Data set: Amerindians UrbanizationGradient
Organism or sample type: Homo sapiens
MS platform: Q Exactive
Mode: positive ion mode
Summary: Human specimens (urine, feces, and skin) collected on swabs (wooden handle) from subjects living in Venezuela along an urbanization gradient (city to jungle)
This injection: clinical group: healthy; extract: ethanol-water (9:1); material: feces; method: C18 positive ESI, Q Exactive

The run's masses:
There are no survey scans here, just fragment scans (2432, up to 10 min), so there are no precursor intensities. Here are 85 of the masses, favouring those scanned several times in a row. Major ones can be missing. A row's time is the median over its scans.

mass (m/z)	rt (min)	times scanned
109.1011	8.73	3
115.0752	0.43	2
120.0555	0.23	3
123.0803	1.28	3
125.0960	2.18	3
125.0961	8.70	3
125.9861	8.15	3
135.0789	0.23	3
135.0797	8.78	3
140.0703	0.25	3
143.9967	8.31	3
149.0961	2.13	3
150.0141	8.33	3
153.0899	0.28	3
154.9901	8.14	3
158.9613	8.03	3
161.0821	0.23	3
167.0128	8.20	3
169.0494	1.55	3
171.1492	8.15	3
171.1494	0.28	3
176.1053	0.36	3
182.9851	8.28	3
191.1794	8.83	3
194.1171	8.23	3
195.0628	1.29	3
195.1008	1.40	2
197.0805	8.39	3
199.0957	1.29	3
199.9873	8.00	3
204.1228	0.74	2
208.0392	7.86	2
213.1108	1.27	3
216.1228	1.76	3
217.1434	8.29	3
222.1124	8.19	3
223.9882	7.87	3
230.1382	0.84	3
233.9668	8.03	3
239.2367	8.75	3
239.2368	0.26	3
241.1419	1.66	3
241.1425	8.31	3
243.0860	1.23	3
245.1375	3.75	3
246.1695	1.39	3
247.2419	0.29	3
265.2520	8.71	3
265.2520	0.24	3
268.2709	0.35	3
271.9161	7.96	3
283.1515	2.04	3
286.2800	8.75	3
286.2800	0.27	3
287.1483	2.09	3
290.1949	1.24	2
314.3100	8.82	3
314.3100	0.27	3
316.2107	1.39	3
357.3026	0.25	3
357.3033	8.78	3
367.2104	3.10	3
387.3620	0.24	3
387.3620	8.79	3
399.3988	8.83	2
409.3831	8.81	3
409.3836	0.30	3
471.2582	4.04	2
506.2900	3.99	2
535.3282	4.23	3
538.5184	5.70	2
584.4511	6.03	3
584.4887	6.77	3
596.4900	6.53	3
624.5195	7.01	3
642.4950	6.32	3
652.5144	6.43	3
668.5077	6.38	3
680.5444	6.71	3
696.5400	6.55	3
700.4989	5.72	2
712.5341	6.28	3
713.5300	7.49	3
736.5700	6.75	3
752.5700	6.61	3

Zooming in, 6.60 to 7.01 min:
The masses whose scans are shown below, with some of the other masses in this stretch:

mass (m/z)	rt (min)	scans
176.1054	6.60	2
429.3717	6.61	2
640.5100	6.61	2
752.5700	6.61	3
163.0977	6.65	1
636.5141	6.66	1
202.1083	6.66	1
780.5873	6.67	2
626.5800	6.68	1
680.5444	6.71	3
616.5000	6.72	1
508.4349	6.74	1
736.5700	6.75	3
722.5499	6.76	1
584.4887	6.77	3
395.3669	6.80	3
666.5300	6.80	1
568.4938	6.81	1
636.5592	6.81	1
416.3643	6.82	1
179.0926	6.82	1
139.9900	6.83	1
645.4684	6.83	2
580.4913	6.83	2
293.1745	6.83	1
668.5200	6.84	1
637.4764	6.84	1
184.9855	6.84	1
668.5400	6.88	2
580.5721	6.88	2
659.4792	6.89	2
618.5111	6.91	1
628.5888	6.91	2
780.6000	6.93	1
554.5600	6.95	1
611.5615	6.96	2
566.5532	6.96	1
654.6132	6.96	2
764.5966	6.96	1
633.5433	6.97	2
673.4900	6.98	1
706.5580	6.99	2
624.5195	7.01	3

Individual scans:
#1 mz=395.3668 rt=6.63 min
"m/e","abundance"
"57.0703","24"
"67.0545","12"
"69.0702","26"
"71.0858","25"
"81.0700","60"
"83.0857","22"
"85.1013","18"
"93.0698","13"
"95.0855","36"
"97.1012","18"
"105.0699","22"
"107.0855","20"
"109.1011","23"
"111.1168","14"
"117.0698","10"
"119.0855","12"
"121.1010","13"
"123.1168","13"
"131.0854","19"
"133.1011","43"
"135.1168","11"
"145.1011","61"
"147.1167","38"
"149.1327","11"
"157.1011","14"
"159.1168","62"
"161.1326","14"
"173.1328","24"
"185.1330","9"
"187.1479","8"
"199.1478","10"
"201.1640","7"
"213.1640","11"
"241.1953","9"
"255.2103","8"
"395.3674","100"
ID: C29H47+; most likely C29H50O2 as [M+H-2H2O]+. No structure assigned. (p = 0.86). Likely class: Steroids and steroid derivatives.
Fragment ions: 395.3674 = C29H47+ precursor | 255.2103 = C19H27+ | 241.1953 = C18H25+ | 213.1640 = C16H21+ | 201.1640 = C15H21+ | 199.1478 = C15H19+ | 187.1479 = C14H19+ | 185.1330 = C14H17+ | 173.1328 = C13H17+ | 161.1326 = C12H17+ | 159.1168 = C12H15+ | 157.1011 = C12H13+ | 149.1327 = C11H17+ | 147.1167 = C11H15+ | 145.1011 = C11H13+ | 131.0854 = C10H11+ | 123.1168 = C9H15+ | 119.0855 = C9H11+ | 117.0698 = C9H9+ | 111.1168 = C8H15+ | 109.1011 = C8H13+ | 107.0855 = C8H11+ | 105.0699 = C8H9+ | 97.1012 = C7H13+ | 95.0855 = C7H11+ | 93.0698 = C7H9+ | 85.1013 = C6H13+ | 83.0857 = C6H11+ | 81.0700 = C6H9+ | 71.0858 = C5H11+ | 69.0702 = C5H9+ | 67.0545 = C5H7+ | 57.0703 = C4H9+

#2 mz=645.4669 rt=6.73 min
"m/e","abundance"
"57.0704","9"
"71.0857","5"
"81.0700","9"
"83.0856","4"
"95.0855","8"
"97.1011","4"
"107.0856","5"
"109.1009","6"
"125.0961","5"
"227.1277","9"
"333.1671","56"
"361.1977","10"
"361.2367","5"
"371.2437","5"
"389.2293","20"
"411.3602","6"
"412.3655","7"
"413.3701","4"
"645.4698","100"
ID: C37H66NaO7+; most likely C37H66O7 as [M+Na]+. No structure assigned. This scan alone may not settle the call. (p = 0.75).
Fragment ions: 645.4698 = C37H66NaO7+ precursor | 389.2293 = C21H34NaO5+ | 371.2437 = C20H35O6+ | 361.1977 = C19H30NaO5+ | 333.1671 = C17H26NaO5+ | 227.1277 = C12H19O4+ | 109.1009 = C8H13+ | 107.0856 = C8H11+ | 97.1011 = C7H13+ | 95.0855 = C7H11+ | 83.0856 = C6H11+ | 81.0700 = C6H9+ | 71.0857 = C5H11+ | 57.0704 = C4H9+

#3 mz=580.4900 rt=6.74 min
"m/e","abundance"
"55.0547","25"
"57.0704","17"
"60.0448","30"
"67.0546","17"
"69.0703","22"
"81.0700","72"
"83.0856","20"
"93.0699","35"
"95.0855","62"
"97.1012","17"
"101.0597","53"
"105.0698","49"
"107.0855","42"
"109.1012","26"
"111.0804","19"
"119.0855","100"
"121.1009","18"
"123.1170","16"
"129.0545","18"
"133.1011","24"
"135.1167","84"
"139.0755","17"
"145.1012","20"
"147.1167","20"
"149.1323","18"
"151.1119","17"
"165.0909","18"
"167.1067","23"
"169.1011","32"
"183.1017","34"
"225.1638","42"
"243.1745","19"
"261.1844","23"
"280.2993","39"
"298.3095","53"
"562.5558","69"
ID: Best ion formula, uncertain: C33H67NNaO5+. Another ion of the same compound would help confirm this. (p = 0.63).
Fragment ions: 298.3095 = C19H40NO+ | 280.2993 = C19H38N+ | 261.1844 = C17H25O2+ | 243.1745 = C17H23O+ | 225.1638 = C17H21+ | 183.1017 = C10H15O3+ | 169.1011 = C13H13+ | 167.1067 = C10H15O2+ | 165.0909 = C10H13O2+ | 151.1119 = C10H15O+ | 149.1323 = C11H17+ | 147.1167 = C11H15+ | 145.1012 = C11H13+ | 139.0755 = C8H11O2+ | 129.0545 = C6H9O3+ | 123.1170 = C9H15+ | 119.0855 = C9H11+ | 111.0804 = C7H11O+ | 109.1012 = C8H13+ | 107.0855 = C8H11+ | 105.0698 = C8H9+ | 101.0597 = C5H9O2+ | 97.1012 = C7H13+ | 95.0855 = C7H11+ | 93.0699 = C7H9+ | 83.0856 = C6H11+ | 81.0700 = C6H9+ | 69.0703 = C5H9+ | 67.0546 = C5H7+ | 60.0448 = C2H6NO+ | 57.0704 = C4H9+ | 55.0547 = C4H7+

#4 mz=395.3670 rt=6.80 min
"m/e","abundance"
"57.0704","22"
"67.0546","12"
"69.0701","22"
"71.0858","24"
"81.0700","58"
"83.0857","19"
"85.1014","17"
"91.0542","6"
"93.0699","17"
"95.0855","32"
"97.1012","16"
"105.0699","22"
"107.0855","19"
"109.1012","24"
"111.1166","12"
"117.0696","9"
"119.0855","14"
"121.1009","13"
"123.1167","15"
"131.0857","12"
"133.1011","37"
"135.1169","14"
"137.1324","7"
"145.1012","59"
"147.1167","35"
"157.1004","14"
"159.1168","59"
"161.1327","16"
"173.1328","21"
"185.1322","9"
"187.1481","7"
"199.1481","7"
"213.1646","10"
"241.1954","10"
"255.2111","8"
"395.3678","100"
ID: C29H47+; most likely C29H50O2 as [M+H-2H2O]+. No structure assigned. (p = 0.86).
Fragment ions: 395.3678 = C29H47+ precursor | 255.2111 = C19H27+ | 241.1954 = C18H25+ | 213.1646 = C16H21+ | 199.1481 = C15H19+ | 187.1481 = C14H19+ | 185.1322 = C14H17+ | 173.1328 = C13H17+ | 161.1327 = C12H17+ | 159.1168 = C12H15+ | 157.1004 = C12H13+ | 147.1167 = C11H15+ | 145.1012 = C11H13+ | 137.1324 = C10H17+ | 131.0857 = C10H11+ | 123.1167 = C9H15+ | 119.0855 = C9H11+ | 117.0696 = C9H9+ | 111.1166 = C8H15+ | 109.1012 = C8H13+ | 107.0855 = C8H11+ | 105.0699 = C8H9+ | 97.1012 = C7H13+ | 95.0855 = C7H11+ | 93.0699 = C7H9+ | 91.0542 = C7H7+ | 85.1014 = C6H13+ | 83.0857 = C6H11+ | 81.0700 = C6H9+ | 71.0858 = C5H11+ | 69.0701 = C5H9+ | 67.0546 = C5H7+ | 57.0704 = C4H9+

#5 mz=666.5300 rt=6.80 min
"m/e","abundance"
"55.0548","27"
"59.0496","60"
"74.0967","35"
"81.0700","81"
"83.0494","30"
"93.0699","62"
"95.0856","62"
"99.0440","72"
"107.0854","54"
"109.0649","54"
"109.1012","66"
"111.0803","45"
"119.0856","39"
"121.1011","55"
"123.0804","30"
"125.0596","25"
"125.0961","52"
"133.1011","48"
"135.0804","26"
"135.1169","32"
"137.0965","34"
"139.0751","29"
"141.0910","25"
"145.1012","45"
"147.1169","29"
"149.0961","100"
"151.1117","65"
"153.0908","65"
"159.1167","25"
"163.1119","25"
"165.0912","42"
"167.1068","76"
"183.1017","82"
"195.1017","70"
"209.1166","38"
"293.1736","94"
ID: Best ion formula, uncertain: C39H72NO7+. This scan alone may not settle the call. (p = 0.84).
Fragment ions: 293.1736 = C17H25O4+ | 209.1166 = C12H17O3+ | 195.1017 = C11H15O3+ | 183.1017 = C10H15O3+ | 167.1068 = C10H15O2+ | 165.0912 = C10H13O2+ | 163.1119 = C11H15O+ | 159.1167 = C12H15+ | 153.0908 = C9H13O2+ | 151.1117 = C10H15O+ | 147.1169 = C11H15+ | 145.1012 = C11H13+ | 141.0910 = C8H13O2+ | 139.0751 = C8H11O2+ | 137.0965 = C9H13O+ | 125.0596 = C7H9O2+ | 119.0856 = C9H11+ | 111.0803 = C7H11O+ | 109.1012 = C8H13+ | 109.0649 = C7H9O+ | 107.0854 = C8H11+ | 99.0440 = C5H7O2+ | 95.0856 = C7H11+ | 93.0699 = C7H9+ | 83.0494 = C5H7O+ | 81.0700 = C6H9+ | 59.0496 = C3H7O+ | 55.0548 = C4H7+

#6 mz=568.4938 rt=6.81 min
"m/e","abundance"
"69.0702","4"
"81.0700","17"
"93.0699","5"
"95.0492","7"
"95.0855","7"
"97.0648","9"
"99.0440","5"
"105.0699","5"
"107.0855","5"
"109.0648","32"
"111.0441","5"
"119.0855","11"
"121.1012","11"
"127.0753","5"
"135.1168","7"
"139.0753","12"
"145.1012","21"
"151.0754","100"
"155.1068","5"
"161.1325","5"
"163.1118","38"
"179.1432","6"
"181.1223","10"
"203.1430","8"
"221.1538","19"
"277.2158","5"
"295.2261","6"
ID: Ranked ion formulas (unconfirmed): C34H66NO5+ 0.76. Top candidate: [M+NH4]+ of C34H62O5. Assuming C34H66NO5+: fragment formulas: 295.2261 C18H31O3+, 277.2158 C18H29O2+, 221.1538 C14H21O2+, 203.1430 C14H19O+, 181.1223 C11H17O2+, 179.1432 C12H19O+, 163.1118 C11H15O+, 161.1325 C12H17+, 155.1068 C9H15O2+, 151.0754 C9H11O2+, 145.1012 C11H13+, 139.0753 C8H11O2+, 127.0753 C7H11O2+, 119.0855 C9H11+, 111.0441 C6H7O2+, 109.0648 C7H9O+, 107.0855 C8H11+, 105.0699 C8H9+, 99.0440 C5H7O2+, 97.0648 C6H9O+, 95.0855 C7H11+, 95.0492 C6H7O+, 93.0699 C7H9+, 81.0700 C6H9+, 69.0702 C5H9+. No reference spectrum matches.

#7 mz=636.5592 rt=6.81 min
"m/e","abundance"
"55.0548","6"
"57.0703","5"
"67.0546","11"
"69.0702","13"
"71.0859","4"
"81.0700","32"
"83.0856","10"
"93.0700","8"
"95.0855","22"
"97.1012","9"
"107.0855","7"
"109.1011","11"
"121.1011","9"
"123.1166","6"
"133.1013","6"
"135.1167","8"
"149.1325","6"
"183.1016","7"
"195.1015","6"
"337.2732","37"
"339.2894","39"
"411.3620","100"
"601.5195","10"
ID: The fragments point to diacylglycerol: DG 18:1_18:2, C39H70O5, [M+NH4]+.
Fragment ions: 601.5195 = C39H69O4+ | 339.2894 = C21H39O3+ | 337.2732 = C21H37O3+ | 195.1015 = C11H15O3+ | 183.1016 = C10H15O3+ | 149.1325 = C11H17+ | 123.1166 = C9H15+ | 109.1011 = C8H13+ | 107.0855 = C8H11+ | 97.1012 = C7H13+ | 95.0855 = C7H11+ | 93.0700 = C7H9+ | 83.0856 = C6H11+ | 81.0700 = C6H9+ | 71.0859 = C5H11+ | 69.0702 = C5H9+ | 67.0546 = C5H7+ | 57.0703 = C4H9+ | 55.0548 = C4H7+

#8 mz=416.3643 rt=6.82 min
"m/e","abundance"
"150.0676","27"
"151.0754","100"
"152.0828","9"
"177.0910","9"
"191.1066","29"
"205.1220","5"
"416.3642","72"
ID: Ranked ion formulas (unconfirmed): C24H51NO2P+ 0.10. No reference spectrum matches.

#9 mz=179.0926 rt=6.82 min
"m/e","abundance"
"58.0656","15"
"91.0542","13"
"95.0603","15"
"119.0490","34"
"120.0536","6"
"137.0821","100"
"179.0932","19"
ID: The ion is C8H11N4O+. (p = 0.99).
Fragment ions: 179.0932 = C8H11N4O+ precursor | 137.0821 = C6H9N4+ | 95.0603 = C5H7N2+ | 58.0656 = C3H8N+

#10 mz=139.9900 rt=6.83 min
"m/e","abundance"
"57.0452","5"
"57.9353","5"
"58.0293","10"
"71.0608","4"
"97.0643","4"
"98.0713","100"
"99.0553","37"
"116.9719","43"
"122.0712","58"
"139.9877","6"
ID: Formula: undetermined. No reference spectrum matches.

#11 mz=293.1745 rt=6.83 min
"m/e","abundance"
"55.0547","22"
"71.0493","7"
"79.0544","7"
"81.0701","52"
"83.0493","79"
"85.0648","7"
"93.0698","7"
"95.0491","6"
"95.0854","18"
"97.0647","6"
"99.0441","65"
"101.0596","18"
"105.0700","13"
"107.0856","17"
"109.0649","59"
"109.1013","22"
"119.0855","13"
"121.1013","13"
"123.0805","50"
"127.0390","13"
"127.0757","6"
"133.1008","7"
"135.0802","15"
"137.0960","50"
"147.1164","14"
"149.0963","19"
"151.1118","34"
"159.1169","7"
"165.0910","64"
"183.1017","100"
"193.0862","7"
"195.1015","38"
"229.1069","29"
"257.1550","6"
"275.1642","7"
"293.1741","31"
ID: The ion is C17H25O4+. (p = 0.98).
Fragment ions: 293.1741 = C17H25O4+ precursor | 275.1642 = C17H23O3+ | 257.1550 = C17H21O2+ | 195.1015 = C11H15O3+ | 193.0862 = C11H13O3+ | 183.1017 = C10H15O3+ | 165.0910 = C10H13O2+ | 159.1169 = C12H15+ | 151.1118 = C10H15O+ | 147.1164 = C11H15+ | 137.0960 = C9H13O+ | 127.0757 = C7H11O2+ | 127.0390 = C6H7O3+ | 119.0855 = C9H11+ | 109.1013 = C8H13+ | 109.0649 = C7H9O+ | 107.0856 = C8H11+ | 105.0700 = C8H9+ | 101.0596 = C5H9O2+ | 99.0441 = C5H7O2+ | 97.0647 = C6H9O+ | 95.0854 = C7H11+ | 95.0491 = C6H7O+ | 93.0698 = C7H9+ | 85.0648 = C5H9O+ | 83.0493 = C5H7O+ | 81.0701 = C6H9+ | 79.0544 = C6H7+ | 71.0493 = C4H7O+ | 55.0547 = C4H7+

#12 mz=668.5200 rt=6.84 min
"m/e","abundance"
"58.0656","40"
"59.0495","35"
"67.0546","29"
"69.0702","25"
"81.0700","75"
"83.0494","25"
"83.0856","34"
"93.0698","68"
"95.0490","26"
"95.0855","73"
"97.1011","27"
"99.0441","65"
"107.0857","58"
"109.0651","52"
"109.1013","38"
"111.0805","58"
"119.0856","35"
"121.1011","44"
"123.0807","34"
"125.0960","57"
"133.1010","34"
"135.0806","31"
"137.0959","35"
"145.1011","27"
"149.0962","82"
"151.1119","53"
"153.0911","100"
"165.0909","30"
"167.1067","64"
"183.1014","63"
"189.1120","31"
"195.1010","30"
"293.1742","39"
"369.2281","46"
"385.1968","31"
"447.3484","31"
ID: Low-mass fragments fit 145.1011 C11H13+, 119.0856 C9H11+, 109.1013 C8H13+, 109.0651 C7H9O+, 107.0857 C8H11+, 97.1011 C7H13+, 95.0855 C7H11+, 93.0698 C7H9+, 83.0856 C6H11+, 81.0700 C6H9+, 69.0702 C5H9+, 67.0546 C5H7+, 59.0495 C3H7O+, 58.0656 C3H8N+. Ranked ion formulas (unconfirmed): C42H70NO5+ 0.15. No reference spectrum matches.

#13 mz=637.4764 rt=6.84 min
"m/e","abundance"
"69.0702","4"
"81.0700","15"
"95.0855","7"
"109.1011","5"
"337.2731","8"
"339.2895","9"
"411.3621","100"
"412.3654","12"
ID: Low-mass fragments fit 95.0855 C7H11+, 81.0700 C6H9+. Ranked ion formulas (unconfirmed): C36H65N2O7+ 0.28. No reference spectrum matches.

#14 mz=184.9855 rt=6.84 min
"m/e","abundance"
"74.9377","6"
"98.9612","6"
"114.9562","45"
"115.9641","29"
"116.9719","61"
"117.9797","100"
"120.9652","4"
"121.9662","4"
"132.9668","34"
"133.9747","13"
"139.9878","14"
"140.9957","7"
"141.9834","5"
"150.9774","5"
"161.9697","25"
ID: Reads as inorganic or metal-containing ion. (p = 0.80)

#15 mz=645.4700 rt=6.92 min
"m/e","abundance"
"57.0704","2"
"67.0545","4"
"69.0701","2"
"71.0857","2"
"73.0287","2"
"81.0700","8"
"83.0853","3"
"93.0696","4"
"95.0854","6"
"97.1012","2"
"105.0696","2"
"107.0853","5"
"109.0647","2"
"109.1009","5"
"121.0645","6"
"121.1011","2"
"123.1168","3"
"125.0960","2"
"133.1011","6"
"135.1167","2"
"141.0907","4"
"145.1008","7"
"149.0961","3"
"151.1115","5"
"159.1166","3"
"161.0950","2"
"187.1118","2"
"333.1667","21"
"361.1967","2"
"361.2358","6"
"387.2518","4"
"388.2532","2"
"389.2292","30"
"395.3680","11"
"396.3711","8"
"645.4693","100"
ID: C37H66NaO7+; most likely C37H66O7 as [M+Na]+. No structure assigned. (p = 0.82).
Fragment ions: 645.4693 = C37H66NaO7+ precursor | 395.3680 = C29H47+ | 389.2292 = C21H34NaO5+ | 387.2518 = C22H36NaO4+ | 361.1967 = C19H30NaO5+ | 333.1667 = C17H26NaO5+ | 187.1118 = C13H15O+ | 159.1166 = C12H15+ | 151.1115 = C10H15O+ | 145.1008 = C11H13+ | 141.0907 = C8H13O2+ | 123.1168 = C9H15+ | 121.0645 = C8H9O+ | 109.1009 = C8H13+ | 109.0647 = C7H9O+ | 107.0853 = C8H11+ | 105.0696 = C8H9+ | 97.1012 = C7H13+ | 95.0854 = C7H11+ | 93.0696 = C7H9+ | 83.0853 = C6H11+ | 81.0700 = C6H9+ | 73.0287 = C3H5O2+ | 71.0857 = C5H11+ | 69.0701 = C5H9+ | 67.0545 = C5H7+ | 57.0704 = C4H9+

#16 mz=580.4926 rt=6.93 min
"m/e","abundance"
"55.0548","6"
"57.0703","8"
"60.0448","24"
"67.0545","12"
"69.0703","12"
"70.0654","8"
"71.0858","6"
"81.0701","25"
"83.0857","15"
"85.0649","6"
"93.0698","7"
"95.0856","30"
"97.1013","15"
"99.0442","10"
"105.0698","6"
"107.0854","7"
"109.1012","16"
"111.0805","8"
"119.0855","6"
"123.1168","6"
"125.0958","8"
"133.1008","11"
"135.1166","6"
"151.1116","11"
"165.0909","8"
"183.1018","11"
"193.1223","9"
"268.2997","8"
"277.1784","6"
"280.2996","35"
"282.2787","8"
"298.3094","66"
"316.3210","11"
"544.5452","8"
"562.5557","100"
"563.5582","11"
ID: Best ion formula, uncertain: C35H66NO5+. (p = 0.55).
Fragment ions: 316.3210 = C19H42NO2+ | 298.3094 = C19H40NO+ | 282.2787 = C18H36NO+ | 280.2996 = C19H38N+ | 277.1784 = C17H25O3+ | 268.2997 = C18H38N+ | 193.1223 = C12H17O2+ | 183.1018 = C10H15O3+ | 165.0909 = C10H13O2+ | 151.1116 = C10H15O+ | 123.1168 = C9H15+ | 119.0855 = C9H11+ | 111.0805 = C7H11O+ | 109.1012 = C8H13+ | 107.0854 = C8H11+ | 105.0698 = C8H9+ | 99.0442 = C5H7O2+ | 97.1013 = C7H13+ | 95.0856 = C7H11+ | 93.0698 = C7H9+ | 85.0649 = C5H9O+ | 83.0857 = C6H11+ | 81.0701 = C6H9+ | 71.0858 = C5H11+ | 69.0703 = C5H9+ | 67.0545 = C5H7+ | 57.0703 = C4H9+ | 55.0548 = C4H7+

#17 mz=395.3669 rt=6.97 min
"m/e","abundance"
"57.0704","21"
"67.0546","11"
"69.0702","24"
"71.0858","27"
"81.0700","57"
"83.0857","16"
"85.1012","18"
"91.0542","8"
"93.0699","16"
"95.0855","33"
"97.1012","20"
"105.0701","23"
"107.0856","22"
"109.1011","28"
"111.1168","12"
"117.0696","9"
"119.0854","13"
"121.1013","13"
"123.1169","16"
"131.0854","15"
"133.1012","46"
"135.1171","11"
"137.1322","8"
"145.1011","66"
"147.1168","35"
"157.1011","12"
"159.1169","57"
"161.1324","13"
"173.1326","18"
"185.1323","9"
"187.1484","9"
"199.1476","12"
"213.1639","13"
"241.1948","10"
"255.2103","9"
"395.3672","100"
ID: C29H47+; most likely C29H50O2 as [M+H-2H2O]+. No structure assigned. (p = 0.86). Likely class: Steroids and steroid derivatives.
Fragment ions: 395.3672 = C29H47+ precursor | 255.2103 = C19H27+ | 241.1948 = C18H25+ | 213.1639 = C16H21+ | 199.1476 = C15H19+ | 187.1484 = C14H19+ | 185.1323 = C14H17+ | 173.1326 = C13H17+ | 161.1324 = C12H17+ | 159.1169 = C12H15+ | 157.1011 = C12H13+ | 147.1168 = C11H15+ | 145.1011 = C11H13+ | 137.1322 = C10H17+ | 131.0854 = C10H11+ | 123.1169 = C9H15+ | 119.0854 = C9H11+ | 117.0696 = C9H9+ | 111.1168 = C8H15+ | 109.1011 = C8H13+ | 107.0856 = C8H11+ | 105.0701 = C8H9+ | 97.1012 = C7H13+ | 95.0855 = C7H11+ | 93.0699 = C7H9+ | 91.0542 = C7H7+ | 85.1012 = C6H13+ | 83.0857 = C6H11+ | 81.0700 = C6H9+ | 71.0858 = C5H11+ | 69.0702 = C5H9+ | 67.0546 = C5H7+ | 57.0704 = C4H9+

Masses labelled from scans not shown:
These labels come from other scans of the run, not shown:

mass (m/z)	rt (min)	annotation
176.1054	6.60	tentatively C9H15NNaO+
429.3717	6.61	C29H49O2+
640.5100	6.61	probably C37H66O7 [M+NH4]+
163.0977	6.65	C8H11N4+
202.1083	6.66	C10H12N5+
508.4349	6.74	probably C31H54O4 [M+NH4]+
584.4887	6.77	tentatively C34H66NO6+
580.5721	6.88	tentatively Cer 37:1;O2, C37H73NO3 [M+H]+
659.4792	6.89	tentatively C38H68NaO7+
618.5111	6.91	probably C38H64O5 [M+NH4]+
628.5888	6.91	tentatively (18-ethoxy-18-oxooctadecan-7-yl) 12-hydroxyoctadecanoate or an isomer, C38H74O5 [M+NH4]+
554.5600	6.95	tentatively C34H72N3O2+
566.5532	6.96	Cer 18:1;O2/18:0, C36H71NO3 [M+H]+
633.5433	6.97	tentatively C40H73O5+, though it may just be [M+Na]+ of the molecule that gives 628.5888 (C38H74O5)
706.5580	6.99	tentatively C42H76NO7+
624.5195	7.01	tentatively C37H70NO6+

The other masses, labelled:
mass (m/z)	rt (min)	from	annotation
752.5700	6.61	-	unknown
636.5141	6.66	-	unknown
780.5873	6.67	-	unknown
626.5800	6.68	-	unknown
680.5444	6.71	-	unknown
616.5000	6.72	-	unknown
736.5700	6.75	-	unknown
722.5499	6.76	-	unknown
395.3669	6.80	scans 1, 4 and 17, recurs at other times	probably C29H50O2 [M+H-2H2O]+ (perhaps background, or a peak's tail)
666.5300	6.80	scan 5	tentatively C39H72NO7+
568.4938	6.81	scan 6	unknown
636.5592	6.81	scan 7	DG 18:1_18:2, C39H70O5 [M+NH4]+
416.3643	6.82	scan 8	unknown
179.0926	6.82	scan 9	C8H11N4O+
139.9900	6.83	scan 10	unknown
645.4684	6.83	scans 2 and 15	probably C37H66O7 [M+Na]+
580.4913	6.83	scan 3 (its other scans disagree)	tentatively C33H67NNaO5+
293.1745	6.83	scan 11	C17H25O4+
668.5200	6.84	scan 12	unknown
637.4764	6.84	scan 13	unknown
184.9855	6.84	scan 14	probably an inorganic or metal-containing ion
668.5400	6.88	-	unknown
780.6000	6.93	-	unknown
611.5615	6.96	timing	probably [M+H]+ of the molecule that gives 628.5888 (C38H74O5)
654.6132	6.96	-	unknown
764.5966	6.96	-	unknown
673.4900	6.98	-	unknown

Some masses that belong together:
- At 6.91 min, 2 masses probably come from one molecule, tentatively (18-ethoxy-18-oxooctadecan-7-yl) 12-hydroxyoctadecanoate or an isomer (C38H74O5): 628.5888 [M+NH4]+ and 611.5615 [M+H]+.